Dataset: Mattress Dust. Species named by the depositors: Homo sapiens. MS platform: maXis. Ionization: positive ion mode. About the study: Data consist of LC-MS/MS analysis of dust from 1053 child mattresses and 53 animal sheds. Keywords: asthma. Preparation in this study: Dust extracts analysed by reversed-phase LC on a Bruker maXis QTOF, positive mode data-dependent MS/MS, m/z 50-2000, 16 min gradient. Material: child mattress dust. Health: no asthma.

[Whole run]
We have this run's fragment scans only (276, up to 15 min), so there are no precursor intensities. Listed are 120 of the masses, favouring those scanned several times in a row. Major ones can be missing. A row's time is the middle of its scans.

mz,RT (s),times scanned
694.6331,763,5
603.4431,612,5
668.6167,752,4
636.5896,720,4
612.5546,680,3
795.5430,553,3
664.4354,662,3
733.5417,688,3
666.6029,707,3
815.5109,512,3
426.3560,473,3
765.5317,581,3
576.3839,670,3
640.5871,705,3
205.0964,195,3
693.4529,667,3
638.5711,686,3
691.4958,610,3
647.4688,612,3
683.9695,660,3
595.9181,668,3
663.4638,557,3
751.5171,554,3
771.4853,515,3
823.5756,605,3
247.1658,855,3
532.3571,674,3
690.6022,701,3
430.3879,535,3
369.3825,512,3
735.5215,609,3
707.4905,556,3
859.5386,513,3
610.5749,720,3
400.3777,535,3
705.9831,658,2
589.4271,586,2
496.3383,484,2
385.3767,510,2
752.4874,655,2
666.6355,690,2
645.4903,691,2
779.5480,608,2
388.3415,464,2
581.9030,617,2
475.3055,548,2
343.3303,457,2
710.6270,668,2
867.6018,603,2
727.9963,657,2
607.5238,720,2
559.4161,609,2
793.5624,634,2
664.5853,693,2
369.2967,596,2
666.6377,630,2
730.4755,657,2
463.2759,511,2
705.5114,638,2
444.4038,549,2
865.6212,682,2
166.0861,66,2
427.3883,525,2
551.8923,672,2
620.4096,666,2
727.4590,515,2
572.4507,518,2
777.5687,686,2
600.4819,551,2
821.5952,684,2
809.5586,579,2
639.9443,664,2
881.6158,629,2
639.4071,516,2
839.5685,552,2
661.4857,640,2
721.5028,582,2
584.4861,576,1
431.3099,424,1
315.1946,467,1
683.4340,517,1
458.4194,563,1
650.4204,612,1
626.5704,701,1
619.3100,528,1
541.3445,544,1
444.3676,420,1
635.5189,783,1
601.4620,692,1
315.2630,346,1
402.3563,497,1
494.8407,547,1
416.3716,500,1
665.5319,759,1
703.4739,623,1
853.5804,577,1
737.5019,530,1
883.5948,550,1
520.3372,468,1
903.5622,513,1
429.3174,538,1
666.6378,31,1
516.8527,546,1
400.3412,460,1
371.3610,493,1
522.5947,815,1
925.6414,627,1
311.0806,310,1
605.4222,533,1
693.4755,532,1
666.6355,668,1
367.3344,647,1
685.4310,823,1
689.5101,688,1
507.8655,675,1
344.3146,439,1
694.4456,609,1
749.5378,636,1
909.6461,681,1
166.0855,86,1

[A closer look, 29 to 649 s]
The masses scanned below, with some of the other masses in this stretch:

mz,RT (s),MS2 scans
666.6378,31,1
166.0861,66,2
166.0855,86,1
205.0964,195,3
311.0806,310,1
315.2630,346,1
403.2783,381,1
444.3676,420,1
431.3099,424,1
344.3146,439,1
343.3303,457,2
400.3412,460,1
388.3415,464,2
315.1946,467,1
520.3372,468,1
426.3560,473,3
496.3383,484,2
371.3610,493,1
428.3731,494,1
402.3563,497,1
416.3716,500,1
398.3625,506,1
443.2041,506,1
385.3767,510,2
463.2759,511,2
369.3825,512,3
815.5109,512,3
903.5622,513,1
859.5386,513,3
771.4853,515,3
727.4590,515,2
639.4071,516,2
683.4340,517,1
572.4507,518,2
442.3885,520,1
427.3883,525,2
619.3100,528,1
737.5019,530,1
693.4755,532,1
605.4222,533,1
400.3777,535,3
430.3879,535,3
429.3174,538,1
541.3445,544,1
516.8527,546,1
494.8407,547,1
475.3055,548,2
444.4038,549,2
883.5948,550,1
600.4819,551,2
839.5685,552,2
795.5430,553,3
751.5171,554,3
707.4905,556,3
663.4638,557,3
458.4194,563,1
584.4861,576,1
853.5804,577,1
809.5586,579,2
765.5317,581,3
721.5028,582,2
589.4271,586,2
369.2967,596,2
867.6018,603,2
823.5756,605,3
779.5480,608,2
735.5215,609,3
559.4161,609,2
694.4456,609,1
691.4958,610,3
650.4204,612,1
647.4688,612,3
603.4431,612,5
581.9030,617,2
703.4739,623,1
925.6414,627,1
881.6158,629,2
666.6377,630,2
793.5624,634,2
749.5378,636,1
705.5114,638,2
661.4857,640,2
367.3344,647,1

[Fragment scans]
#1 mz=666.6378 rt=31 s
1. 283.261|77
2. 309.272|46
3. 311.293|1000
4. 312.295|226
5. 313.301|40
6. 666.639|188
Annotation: Best ion formula, uncertain: C42H84NO4+. Confidence 0.64.
Fragment ions:
- 283.261 = C18H35O2+
- 311.293 = C20H39O2+
- 666.639 = C42H84NO4+ precursor

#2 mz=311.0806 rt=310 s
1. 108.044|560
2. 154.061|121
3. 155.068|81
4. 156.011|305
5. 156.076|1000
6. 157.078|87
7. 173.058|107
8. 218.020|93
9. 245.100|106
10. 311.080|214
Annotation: Likely Sulfadimethoxine, COc1cc(NS(=O)(=O)c2ccc(N)cc2)nc(OC)n1 (C12H14N4O4S, [M+H]+). Confidence 0.78. Class: Benzene and substituted derivatives.
Ranked candidates for C12H14N4O4S [M+H]+:
- Sulfadimethoxine, COc1cc(NS(=O)(=O)c2ccc(N)cc2)nc(OC)n1: 0.78
- sulphamoprine, COc1cc(OC)nc(NS(=O)(=O)c2ccc(N)cc2)n1: 0.09
- Sulfadoxine, COc1ncnc(NS(=O)(=O)c2ccc(N)cc2)c1OC: 0.05
- not listed: 0.08
Fragment ions:
- 108.044 = C6H6NO+
- 154.061 = C6H8N3O2+ from *Nc1cc(OC)nc(OC)n1
- 156.011 = C6H6NO2S+ from *S(=O)(=O)c1ccc(N)cc1
- 156.076 = C6H10N3O2+ from *Nc1cc(OC)nc(OC)n1
- 311.080 = C12H15N4O4S+ precursor

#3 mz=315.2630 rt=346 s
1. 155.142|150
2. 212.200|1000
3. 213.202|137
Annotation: [M+H]+ of C17H34N2O3; best candidate, uncertain: 2-[3-(decanoylamino)propyl-dimethylazaniumyl]acetate, CCCCCCCCCC(=O)NCCC[N+](C)(C)CC(=O)[O-]. Confidence 0.54.
Ranked candidates for C17H34N2O3 [M+H]+:
- 2-[3-(decanoylamino)propyl-dimethylazaniumyl]acetate, CCCCCCCCCC(=O)NCCC[N+](C)(C)CC(=O)[O-]: 0.54
- not listed: 0.46
Fragment ions:
- 155.142 = C10H19O+ loss of C7H16N2O2
- 212.200 = C13H26NO+ loss of C4H9NO2

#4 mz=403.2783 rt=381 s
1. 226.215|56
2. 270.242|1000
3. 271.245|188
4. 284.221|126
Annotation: Best ion formula, uncertain: C20H39N2O6+. Confidence 0.52.
Ranked candidates for C20H38N2O6 [M+H]+:
- CCCCCCCCCCCC(=O)N(CCO)CCN(CC(=O)O)CC(=O)O: 0.43
- not listed: 0.57
Fragment ions:
- 226.215 = C14H28NO+ loss of C6H11NO5
- 270.242 = C16H32NO2+ loss of C4H7NO4
- 284.221 = C16H30NO3+ loss of C4H9NO3

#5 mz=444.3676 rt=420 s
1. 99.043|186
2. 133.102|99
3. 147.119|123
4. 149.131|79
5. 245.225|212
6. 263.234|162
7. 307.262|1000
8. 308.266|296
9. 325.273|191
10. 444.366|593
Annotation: Not annotated.

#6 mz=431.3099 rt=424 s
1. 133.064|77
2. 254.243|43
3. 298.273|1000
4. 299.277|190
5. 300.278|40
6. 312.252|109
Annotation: [M+H]+ of C22H42N2O6; a weak lead is CCCCCCCCCCCCCC(=O)N(CCO)CCN(CC(=O)O)CC(=O)O or something close to it. Confidence 0.67.
Fragment ions:
- 133.064 = C9H9O+
- 298.273 = C18H36NO2+ loss of C4H7NO4
- 312.252 = C18H34NO3+ loss of C4H9NO3

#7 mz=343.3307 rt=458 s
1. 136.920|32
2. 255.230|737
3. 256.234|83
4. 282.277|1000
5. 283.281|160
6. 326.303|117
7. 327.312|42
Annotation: C20H43N2O2+; most likely C20H42N2O2 as [M+H]+. No structure assigned. Confidence 0.96.
Fragment ions:
- 255.230 = C16H31O2+ loss of C4H12N2
- 282.277 = C18H36NO+ loss of C2H7NO
- 326.303 = C20H40NO2+ loss of NH3

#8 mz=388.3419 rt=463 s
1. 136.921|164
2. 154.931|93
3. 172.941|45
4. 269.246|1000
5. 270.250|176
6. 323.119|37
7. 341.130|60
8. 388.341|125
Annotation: C22H46NO4+; most likely C22H46NO4 as [M]+. No structure assigned. Confidence 0.79.
Ranked candidates for C22H46NO4 [M]+:
- CCCCCCCCCCCCCCC(=O)OCC[N+](C)(CCO)CCO (in silico): 0.16
- CCCCCCCCCCCCCC(=O)OCCC[N+](C)(CCO)CCO (in silico): 0.03
- not listed: 0.81
Fragment ions:
- 269.246 = C17H33O2+ loss of C5H13NO2
- 388.341 = C22H46NO4+ precursor

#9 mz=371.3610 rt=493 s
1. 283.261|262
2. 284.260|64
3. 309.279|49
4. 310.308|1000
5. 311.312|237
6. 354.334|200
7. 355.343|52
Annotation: C22H47N2O2+; most likely C22H46N2O2 as [M+H]+. No structure assigned. Confidence 0.99.
Fragment ions:
- 283.261 = C18H35O2+ loss of C4H12N2
- 284.260 = C17H34NO2+ loss of C5H13N
- 310.308 = C20H40NO+ loss of C2H7NO
- 354.334 = C22H44NO2+ loss of NH3

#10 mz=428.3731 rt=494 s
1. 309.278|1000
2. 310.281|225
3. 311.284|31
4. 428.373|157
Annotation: [M]+ of C25H50NO4; a weak lead is CCCCCCCCC=CCCCCCCCC(=O)OCC[N+](C)(CCO)CCO or something close to it. Confidence 0.59.
Fragment ions:
- 309.278 = C20H37O2+ loss of C5H13NO2
- 428.373 = C25H50NO4+ precursor

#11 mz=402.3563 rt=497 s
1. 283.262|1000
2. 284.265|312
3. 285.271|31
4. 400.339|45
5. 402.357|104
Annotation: [M]+ of C23H48NO4; probably 2-hexadecanoyloxyethyl-bis(2-hydroxyethyl)-methylazanium, CCCCCCCCCCCCCCCC(=O)OCC[N+](C)(CCO)CCO or a near isomer. Confidence 0.70.
Fragment ions:
- 283.262 = C18H35O2+ loss of C5H13NO2
- 402.357 = C23H48NO4+ precursor

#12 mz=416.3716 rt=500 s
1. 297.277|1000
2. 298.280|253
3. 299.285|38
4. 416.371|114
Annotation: Best ion formula, uncertain: C24H50NO4+. Confidence 0.75.
Ranked candidates for C24H50NO4 [M]+:
- CCCCCCCCCCCCCCCCC(=O)OCC[N+](C)(CCO)CCO (in silico): 0.11
- not listed: 0.89
Fragment ions:
- 297.277 = C19H37O2+ loss of C5H13NO2
- 416.371 = C24H50NO4+ precursor

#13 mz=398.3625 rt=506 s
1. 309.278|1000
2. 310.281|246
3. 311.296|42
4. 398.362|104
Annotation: C24H48NO3+; most likely C24H48NO3 as [M]+. No structure assigned. Confidence 0.79.
Fragment ions:
- 309.278 = C20H37O2+ loss of C4H11NO
- 311.296 = C20H39O2+ loss of C4H9NO
- 398.362 = C24H48NO3+ precursor

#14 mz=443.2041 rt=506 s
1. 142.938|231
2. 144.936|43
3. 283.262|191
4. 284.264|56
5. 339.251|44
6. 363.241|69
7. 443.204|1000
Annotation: Ranked ion formulas (unconfirmed): C19H40O5PS2+ 0.16; C20H36KO8+ 0.09.

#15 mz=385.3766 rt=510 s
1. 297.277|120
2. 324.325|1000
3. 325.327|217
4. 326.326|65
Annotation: C23H49N2O2+; most likely C23H48N2O2 as [M+H]+. No structure assigned. Confidence 0.72.
Ranked candidates for C23H48N2O2 [M+H]+:
- N,N-dimethyl-3-(octadecanoylamino)propan-1-amine oxide, CCCCCCCCCCCCCCCCCC(=O)NCCC[N+](C)(C)[O-]: 0.49
- not listed: 0.51
Fragment ions:
- 297.277 = C19H37O2+ loss of C4H12N2
- 324.325 = C21H42NO+ loss of C2H7NO

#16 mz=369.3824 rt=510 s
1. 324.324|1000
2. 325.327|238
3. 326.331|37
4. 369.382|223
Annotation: [M+H]+ of C23H48N2O; probably Stearamidopropyl dimethylamine, CCCCCCCCCCCCCCCCCC(=O)NCCCN(C)C or a near isomer. Confidence 0.80. Class: Fatty Acyls.
Fragment ions:
- 324.324 = C21H42NO+ loss of C2H7N
- 369.382 = C23H49N2O+ precursor

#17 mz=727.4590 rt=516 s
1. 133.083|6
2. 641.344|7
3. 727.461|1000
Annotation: [M+Na]+ of C37H68O12; best candidate, uncertain: CCCCCCCCCc1ccc(OCCOCCOCCOCCOCCOCCOCCOCCOCCOCCOCCO)cc1. Another ion of the same compound would help confirm this. Confidence 0.63.
Fragment ions:
- 641.344 = C31H54NaO12+ loss of C6H14
- 727.461 = C37H68NaO12+ precursor

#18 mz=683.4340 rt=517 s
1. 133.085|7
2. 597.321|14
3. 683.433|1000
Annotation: C35H64NaO11+; most likely C35H64O11 as [M+Na]+. No structure assigned. Another ion of the same compound would help confirm this. Confidence 0.71.
Fragment ions:
- 133.085 = C6H13O3+
- 597.321 = C29H50NaO11+ loss of C6H14
- 683.433 = C35H64NaO11+ precursor

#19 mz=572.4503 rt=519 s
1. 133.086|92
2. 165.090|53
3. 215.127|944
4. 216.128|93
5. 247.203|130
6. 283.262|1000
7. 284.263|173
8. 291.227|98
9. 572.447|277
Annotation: Best ion formula, uncertain: C32H62NO7+. Confidence 0.67.
Ranked candidates for C32H62NO7 [M]+:
- CCCCCCCCCCCCCCCC(=O)OCC[N+](C)(CCO)CCOC(=O)CCCCCCCC(=O)O (in silico): 0.14
- not listed: 0.86
Fragment ions:
- 165.090 = C10H13O2+
- 215.127 = C11H19O4+
- 247.203 = C17H27O+
- 283.262 = C18H35O2+
- 572.447 = C32H62NO7+ precursor

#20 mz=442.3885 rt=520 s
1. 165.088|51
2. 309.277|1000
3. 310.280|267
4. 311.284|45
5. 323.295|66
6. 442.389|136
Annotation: Best ion formula, uncertain: C26H52NO4+. A better scan would help confirm this. Confidence 0.86.
Fragment ions:
- 309.277 = C20H37O2+ loss of C6H15NO2
- 323.295 = C21H39O2+ loss of C5H13NO2
- 442.389 = C26H52NO4+ precursor

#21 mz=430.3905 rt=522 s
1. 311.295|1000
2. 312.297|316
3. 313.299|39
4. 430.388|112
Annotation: [M]+ of C25H52NO4; a weak lead is bis(2-hydroxyethyl)-methyl-(2-octadecanoyloxyethyl)azanium, CCCCCCCCCCCCCCCCCC(=O)OCC[N+](C)(CCO)CCO or something close to it. Confidence 0.62.
Fragment ions:
- 311.295 = C20H39O2+ loss of C5H13NO2
- 430.388 = C25H52NO4+ precursor

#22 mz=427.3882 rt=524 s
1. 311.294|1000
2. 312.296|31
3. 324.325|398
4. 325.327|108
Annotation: [M+H]+ of C25H50N2O3; a weak lead is carboxymethyl-dimethyl-[3-(octadecanoylamino)propyl]azanium, CCCCCCCCCCCCCCCCCC(=O)NCCC[N+](C)(C)CC(=O)[O-] or something close to it. Confidence 0.53.
Fragment ions:
- 311.294 = C20H39O2+ loss of C5H12N2O
- 324.325 = C21H42NO+ loss of C4H9NO2

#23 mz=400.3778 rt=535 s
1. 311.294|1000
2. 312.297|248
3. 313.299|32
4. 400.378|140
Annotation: [M]+ of C24H50NO3; a weak lead is 2-hydroxyethyl-dimethyl-(2-octadecanoyloxyethyl)azanium, CCCCCCCCCCCCCCCCCC(=O)OCC[N+](C)(C)CCO or something close to it. Confidence 0.59.
Fragment ions:
- 311.294 = C20H39O2+ loss of C4H11NO
- 400.378 = C24H50NO3+ precursor

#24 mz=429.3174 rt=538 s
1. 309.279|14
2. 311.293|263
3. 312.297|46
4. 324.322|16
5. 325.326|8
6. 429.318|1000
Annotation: [M+Na]+ of C22H46O6; probably Laureth-5, CCCCCCCCCCCCOCCOCCOCCOCCOCCO or a near isomer. Another ion of the same compound would help confirm this. Confidence 0.70.
Fragment ions:
- 311.293 = C20H39O2+
- 429.318 = C22H46NaO6+ precursor

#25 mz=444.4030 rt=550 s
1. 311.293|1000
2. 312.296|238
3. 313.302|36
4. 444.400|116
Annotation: Best ion formula, uncertain: C26H54NO4+. Confidence 0.68.
Ranked candidates for C26H54NO4 [M]+:
- CCCCCCCCCCCCCCCCCC(=O)OCC[N+](C)(C)CCOCCO (in silico): 0.11
- not listed: 0.89
Fragment ions:
- 311.293 = C20H39O2+ loss of C6H15NO2
- 444.400 = C26H54NO4+ precursor

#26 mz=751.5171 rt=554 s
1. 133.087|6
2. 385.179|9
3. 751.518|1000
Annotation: Ion formula C37H76NaO13+; adduct and structure open. Another ion of the same compound would help confirm this.

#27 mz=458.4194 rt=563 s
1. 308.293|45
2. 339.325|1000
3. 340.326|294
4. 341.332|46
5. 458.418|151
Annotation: Ranked ion formulas (unconfirmed): C27H56NO4+ 0.40.

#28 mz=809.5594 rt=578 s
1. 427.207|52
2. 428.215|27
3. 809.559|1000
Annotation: C40H82NaO14+; most likely C40H82O14 as [M+Na]+. No structure assigned. Another ion of the same compound would help confirm this. Confidence 0.83.

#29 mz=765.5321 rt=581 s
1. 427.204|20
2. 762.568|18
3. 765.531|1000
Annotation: Ion formula C38H78NaO13+; adduct and structure open. Another ion of the same compound would help confirm this.

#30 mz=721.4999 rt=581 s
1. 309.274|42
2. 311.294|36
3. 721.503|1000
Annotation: Best ion formula, uncertain: C36H74NaO12+. Another ion of the same compound would help confirm this. Confidence 0.72.
Fragment ions:
- 309.274 = C18H38NaO2+
- 311.294 = C20H39O2+
- 721.503 = C36H74NaO12+ precursor

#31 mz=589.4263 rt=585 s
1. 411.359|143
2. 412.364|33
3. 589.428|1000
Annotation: [M+Na]+ of C30H62O9; a weak lead is CCCCCCCCCCCCCCOCCOCCOCCOCCOCCOCCOCCOCCO or something close to it. A better scan would help confirm this. Confidence 0.58.

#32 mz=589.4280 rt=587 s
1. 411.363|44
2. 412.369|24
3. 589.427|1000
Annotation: [M+Na]+ of C30H62O9; a weak lead is CCCCCCCCCCCCCCOCCOCCOCCOCCOCCOCCOCCOCCO or something close to it. A better scan would help confirm this. Confidence 0.58.

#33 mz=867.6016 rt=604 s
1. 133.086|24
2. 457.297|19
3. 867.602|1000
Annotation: [M+Na]+ of C43H88O15; a weak lead is CCCCCCCCCCCCCCCOCCOCCOCCOCCOCCOCCOCCOCCOCCOCCOCCOCCOCCOCCO or something close to it. A better scan would help confirm this. Confidence 0.52.
Fragment ions:
- 133.086 = C6H13O3+
- 867.602 = C43H88NaO15+ precursor

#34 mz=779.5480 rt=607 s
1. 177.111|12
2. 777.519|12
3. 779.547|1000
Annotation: Ion formula C39H80NaO13+; adduct and structure open. Another ion of the same compound would help confirm this.

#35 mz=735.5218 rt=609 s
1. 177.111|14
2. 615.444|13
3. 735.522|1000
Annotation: C37H76NaO12+; most likely C37H76O12 as [M+Na]+. No structure assigned. Confidence 0.88. Class: Organooxygen compounds. Another ion of the same compound would help confirm this.
Fragment ions:
- 177.111 = C8H17O4+
- 735.522 = C37H76NaO12+ precursor

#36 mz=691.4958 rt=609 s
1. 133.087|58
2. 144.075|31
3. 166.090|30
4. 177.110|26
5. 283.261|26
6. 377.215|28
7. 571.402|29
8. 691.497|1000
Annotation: C35H72NaO11+; most likely C35H72O11 as [M+Na]+. No structure assigned. A better scan would help confirm this. Confidence 0.75.
Ranked candidates for C35H72O11 [M+Na]+:
- CCCCCCCCCCCCCCCOCCOCCOCCOCCOCCOCCOCCOCCOCCOCCO: 0.32
- CCCCCCCCCCCCCOCCOCCOCCOCCOCCOCCOCCOCCOCCOCCOCC: 0.06
- CCCCCCCCCCCCOCC(C)OCC(C)OCC(C)OCCOCCOCCOCCOCCOCCOCCO: 0.03
- not listed: 0.59
Fragment ions:
- 133.087 = C6H13O3+
- 283.261 = C18H35O2+
- 571.402 = C28H59O11+ loss of C7H13Na
- 691.497 = C35H72NaO11+ precursor

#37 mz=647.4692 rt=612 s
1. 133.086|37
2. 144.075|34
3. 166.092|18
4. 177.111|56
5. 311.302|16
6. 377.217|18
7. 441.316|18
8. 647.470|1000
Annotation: C33H68NaO10+; most likely C33H68O10 as [M+Na]+. No structure assigned. Confidence 0.74.
Ranked candidates for C33H68O10 [M+Na]+:
- CCCCCCCCCCCCCCCOCCOCCOCCOCCOCCOCCOCCOCCOCCO: 0.39
- CCCCCCCCCCCCCOCCOCCOCCOCCOCCOCCOCCOCCOCCOCC: 0.12
- CCCCCCCCCCCCOCC(C)OCC(C)OCC(C)OCCOCCOCCOCCOCCOCCO: 0.05
- not listed: 0.44
Fragment ions:
- 133.086 = C6H13O3+
- 177.111 = C8H17O4+
- 377.217 = C16H34NaO8+
- 441.316 = C23H46NaO6+
- 647.470 = C33H68NaO10+ precursor

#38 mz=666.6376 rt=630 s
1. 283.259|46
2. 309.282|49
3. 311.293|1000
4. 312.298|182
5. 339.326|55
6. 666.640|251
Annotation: Best ion formula, uncertain: C42H84NO4+. Confidence 0.64.
Fragment ions:
- 309.282 = C20H37O2+
- 311.293 = C20H39O2+
- 339.326 = C22H43O2+
- 666.640 = C42H84NO4+ precursor

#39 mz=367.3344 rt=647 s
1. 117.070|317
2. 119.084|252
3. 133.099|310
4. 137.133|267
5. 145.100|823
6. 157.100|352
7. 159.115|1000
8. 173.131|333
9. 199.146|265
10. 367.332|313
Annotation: Best ion formula, uncertain: C27H43+. Confidence 0.76.
Fragment ions:
- 117.070 = C9H9+
- 119.084 = C9H11+
- 137.133 = C10H17+
- 145.100 = C11H13+
- 157.100 = C12H13+
- 173.131 = C13H17+ loss of C14H26
- 199.146 = C15H19+ loss of C12H24
- 367.332 = C27H43+ precursor

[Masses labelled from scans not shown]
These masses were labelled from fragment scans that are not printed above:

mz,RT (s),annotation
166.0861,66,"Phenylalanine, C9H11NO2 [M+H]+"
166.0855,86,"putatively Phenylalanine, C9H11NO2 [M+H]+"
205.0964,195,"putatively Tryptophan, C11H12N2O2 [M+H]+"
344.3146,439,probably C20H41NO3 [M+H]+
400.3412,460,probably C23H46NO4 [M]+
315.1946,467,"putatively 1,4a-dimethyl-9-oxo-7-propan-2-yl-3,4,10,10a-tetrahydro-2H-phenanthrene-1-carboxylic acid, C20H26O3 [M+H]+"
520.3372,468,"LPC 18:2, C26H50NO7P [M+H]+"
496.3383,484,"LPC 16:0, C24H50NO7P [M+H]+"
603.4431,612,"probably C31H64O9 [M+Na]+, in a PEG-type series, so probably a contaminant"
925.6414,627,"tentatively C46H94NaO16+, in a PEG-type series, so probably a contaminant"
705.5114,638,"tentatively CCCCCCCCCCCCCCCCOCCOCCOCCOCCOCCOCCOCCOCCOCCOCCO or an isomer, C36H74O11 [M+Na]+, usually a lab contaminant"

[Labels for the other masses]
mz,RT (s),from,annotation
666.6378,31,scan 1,tentatively C42H84NO4+
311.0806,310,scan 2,"likely Sulfadimethoxine, C12H14N4O4S [M+H]+, often an added standard"
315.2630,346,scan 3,"tentatively 2-[3-(decanoylamino)propyl-dimethylazaniumyl]acetate, C17H34N2O3 [M+H]+, usually a lab contaminant"
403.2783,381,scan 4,tentatively C20H39N2O6+
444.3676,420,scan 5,unlabelled
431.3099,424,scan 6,"tentatively CCCCCCCCCCCCCC(=O)N(CCO)CCN(CC(=O)O)CC(=O)O or an isomer, C22H42N2O6 [M+H]+, usually a lab contaminant"
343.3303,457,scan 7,probably C20H42N2O2 [M+H]+
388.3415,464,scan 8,probably C22H46NO4 [M]+
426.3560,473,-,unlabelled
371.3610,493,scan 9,probably C22H46N2O2 [M+H]+
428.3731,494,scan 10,"tentatively CCCCCCCCC=CCCCCCCCC(=O)OCC[N+](C)(CCO)CCO or an isomer, C25H50NO4 [M]+, usually a lab contaminant"
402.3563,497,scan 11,"likely 2-hexadecanoyloxyethyl-bis(2-hydroxyethyl)-methylazanium or an isomer, C23H48NO4 [M]+, usually a lab contaminant"
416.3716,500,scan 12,tentatively C24H50NO4+
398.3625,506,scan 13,probably C24H48NO3 [M]+
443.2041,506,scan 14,unlabelled
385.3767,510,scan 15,probably C23H48N2O2 [M+H]+
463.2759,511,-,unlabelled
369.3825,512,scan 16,"likely Stearamidopropyl dimethylamine or an isomer, C23H48N2O [M+H]+, usually a lab contaminant"
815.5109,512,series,"probably an ethoxylated polymer, in a series 44.026 Da apart in neutral mass"
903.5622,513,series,"probably an ethoxylated polymer, in a series 44.026 Da apart in neutral mass"
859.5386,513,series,"probably an ethoxylated polymer, in a series 44.026 Da apart in neutral mass"
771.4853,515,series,"probably an ethoxylated polymer, in a series 44.026 Da apart in neutral mass"
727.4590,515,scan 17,"tentatively CCCCCCCCCc1ccc(OCCOCCOCCOCCOCCOCCOCCOCCOCCOCCOCCO)cc1, C37H68O12 [M+Na]+, usually a lab contaminant"
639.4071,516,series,"probably an ethoxylated polymer, in a series 44.026 Da apart in neutral mass"
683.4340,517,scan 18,"probably C35H64O11 [M+Na]+, in a PEG-type series, so probably a contaminant"
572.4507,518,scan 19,tentatively C32H62NO7+
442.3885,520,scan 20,tentatively C26H52NO4+
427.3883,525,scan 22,"tentatively carboxymethyl-dimethyl-[3-(octadecanoylamino)propyl]azanium or an isomer, C25H50N2O3 [M+H]+, usually a lab contaminant"
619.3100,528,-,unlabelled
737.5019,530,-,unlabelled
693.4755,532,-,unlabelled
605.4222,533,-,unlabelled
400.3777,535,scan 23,"tentatively 2-hydroxyethyl-dimethyl-(2-octadecanoyloxyethyl)azanium or an isomer, C24H50NO3 [M]+, usually a lab contaminant"
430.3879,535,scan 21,"tentatively bis(2-hydroxyethyl)-methyl-(2-octadecanoyloxyethyl)azanium or an isomer, C25H52NO4 [M]+, usually a lab contaminant"
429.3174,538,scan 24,"likely Laureth-5 or an isomer, C22H46O6 [M+Na]+, usually a lab contaminant"
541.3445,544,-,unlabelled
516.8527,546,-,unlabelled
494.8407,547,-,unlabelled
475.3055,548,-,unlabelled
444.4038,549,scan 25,tentatively C26H54NO4+
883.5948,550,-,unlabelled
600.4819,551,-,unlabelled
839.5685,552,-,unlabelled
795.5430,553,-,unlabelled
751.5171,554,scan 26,probably C37H76NaO13+
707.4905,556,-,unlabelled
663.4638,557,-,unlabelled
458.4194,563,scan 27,unlabelled
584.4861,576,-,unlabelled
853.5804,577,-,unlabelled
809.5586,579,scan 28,probably C40H82O14 [M+Na]+
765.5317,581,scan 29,probably C38H78NaO13+
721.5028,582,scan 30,tentatively C36H74NaO12+
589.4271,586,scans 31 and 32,"tentatively CCCCCCCCCCCCCCOCCOCCOCCOCCOCCOCCOCCOCCO or an isomer, C30H62O9 [M+Na]+, usually a lab contaminant"
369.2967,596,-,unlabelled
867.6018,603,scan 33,"tentatively CCCCCCCCCCCCCCCOCCOCCOCCOCCOCCOCCOCCOCCOCCOCCOCCOCCOCCOCCO or an isomer, C43H88O15 [M+Na]+, usually a lab contaminant"
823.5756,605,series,"probably an ethoxylated polymer, in a series 44.026 Da apart in neutral mass"
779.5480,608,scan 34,"probably C39H80NaO13+, in a PEG-type series, so probably a contaminant"
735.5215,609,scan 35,"probably C37H76O12 [M+Na]+, in a PEG-type series, so probably a contaminant"
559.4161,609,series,"probably an ethoxylated polymer, in a series 44.026 Da apart in neutral mass"
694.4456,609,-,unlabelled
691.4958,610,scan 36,"probably C35H72O11 [M+Na]+, in a PEG-type series, so probably a contaminant"
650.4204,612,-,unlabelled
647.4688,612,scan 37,"probably C33H68O10 [M+Na]+, in a PEG-type series, so probably a contaminant"
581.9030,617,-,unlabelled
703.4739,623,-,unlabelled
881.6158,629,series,"probably an ethoxylated polymer, in a series 44.026 Da apart in neutral mass"
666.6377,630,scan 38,tentatively C42H84NO4+
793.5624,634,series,"probably an ethoxylated polymer, in a series 44.026 Da apart in neutral mass"
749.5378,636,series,"probably an ethoxylated polymer, in a series 44.026 Da apart in neutral mass"
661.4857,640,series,"probably an ethoxylated polymer, in a series 44.026 Da apart in neutral mass"
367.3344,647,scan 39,tentatively C27H43+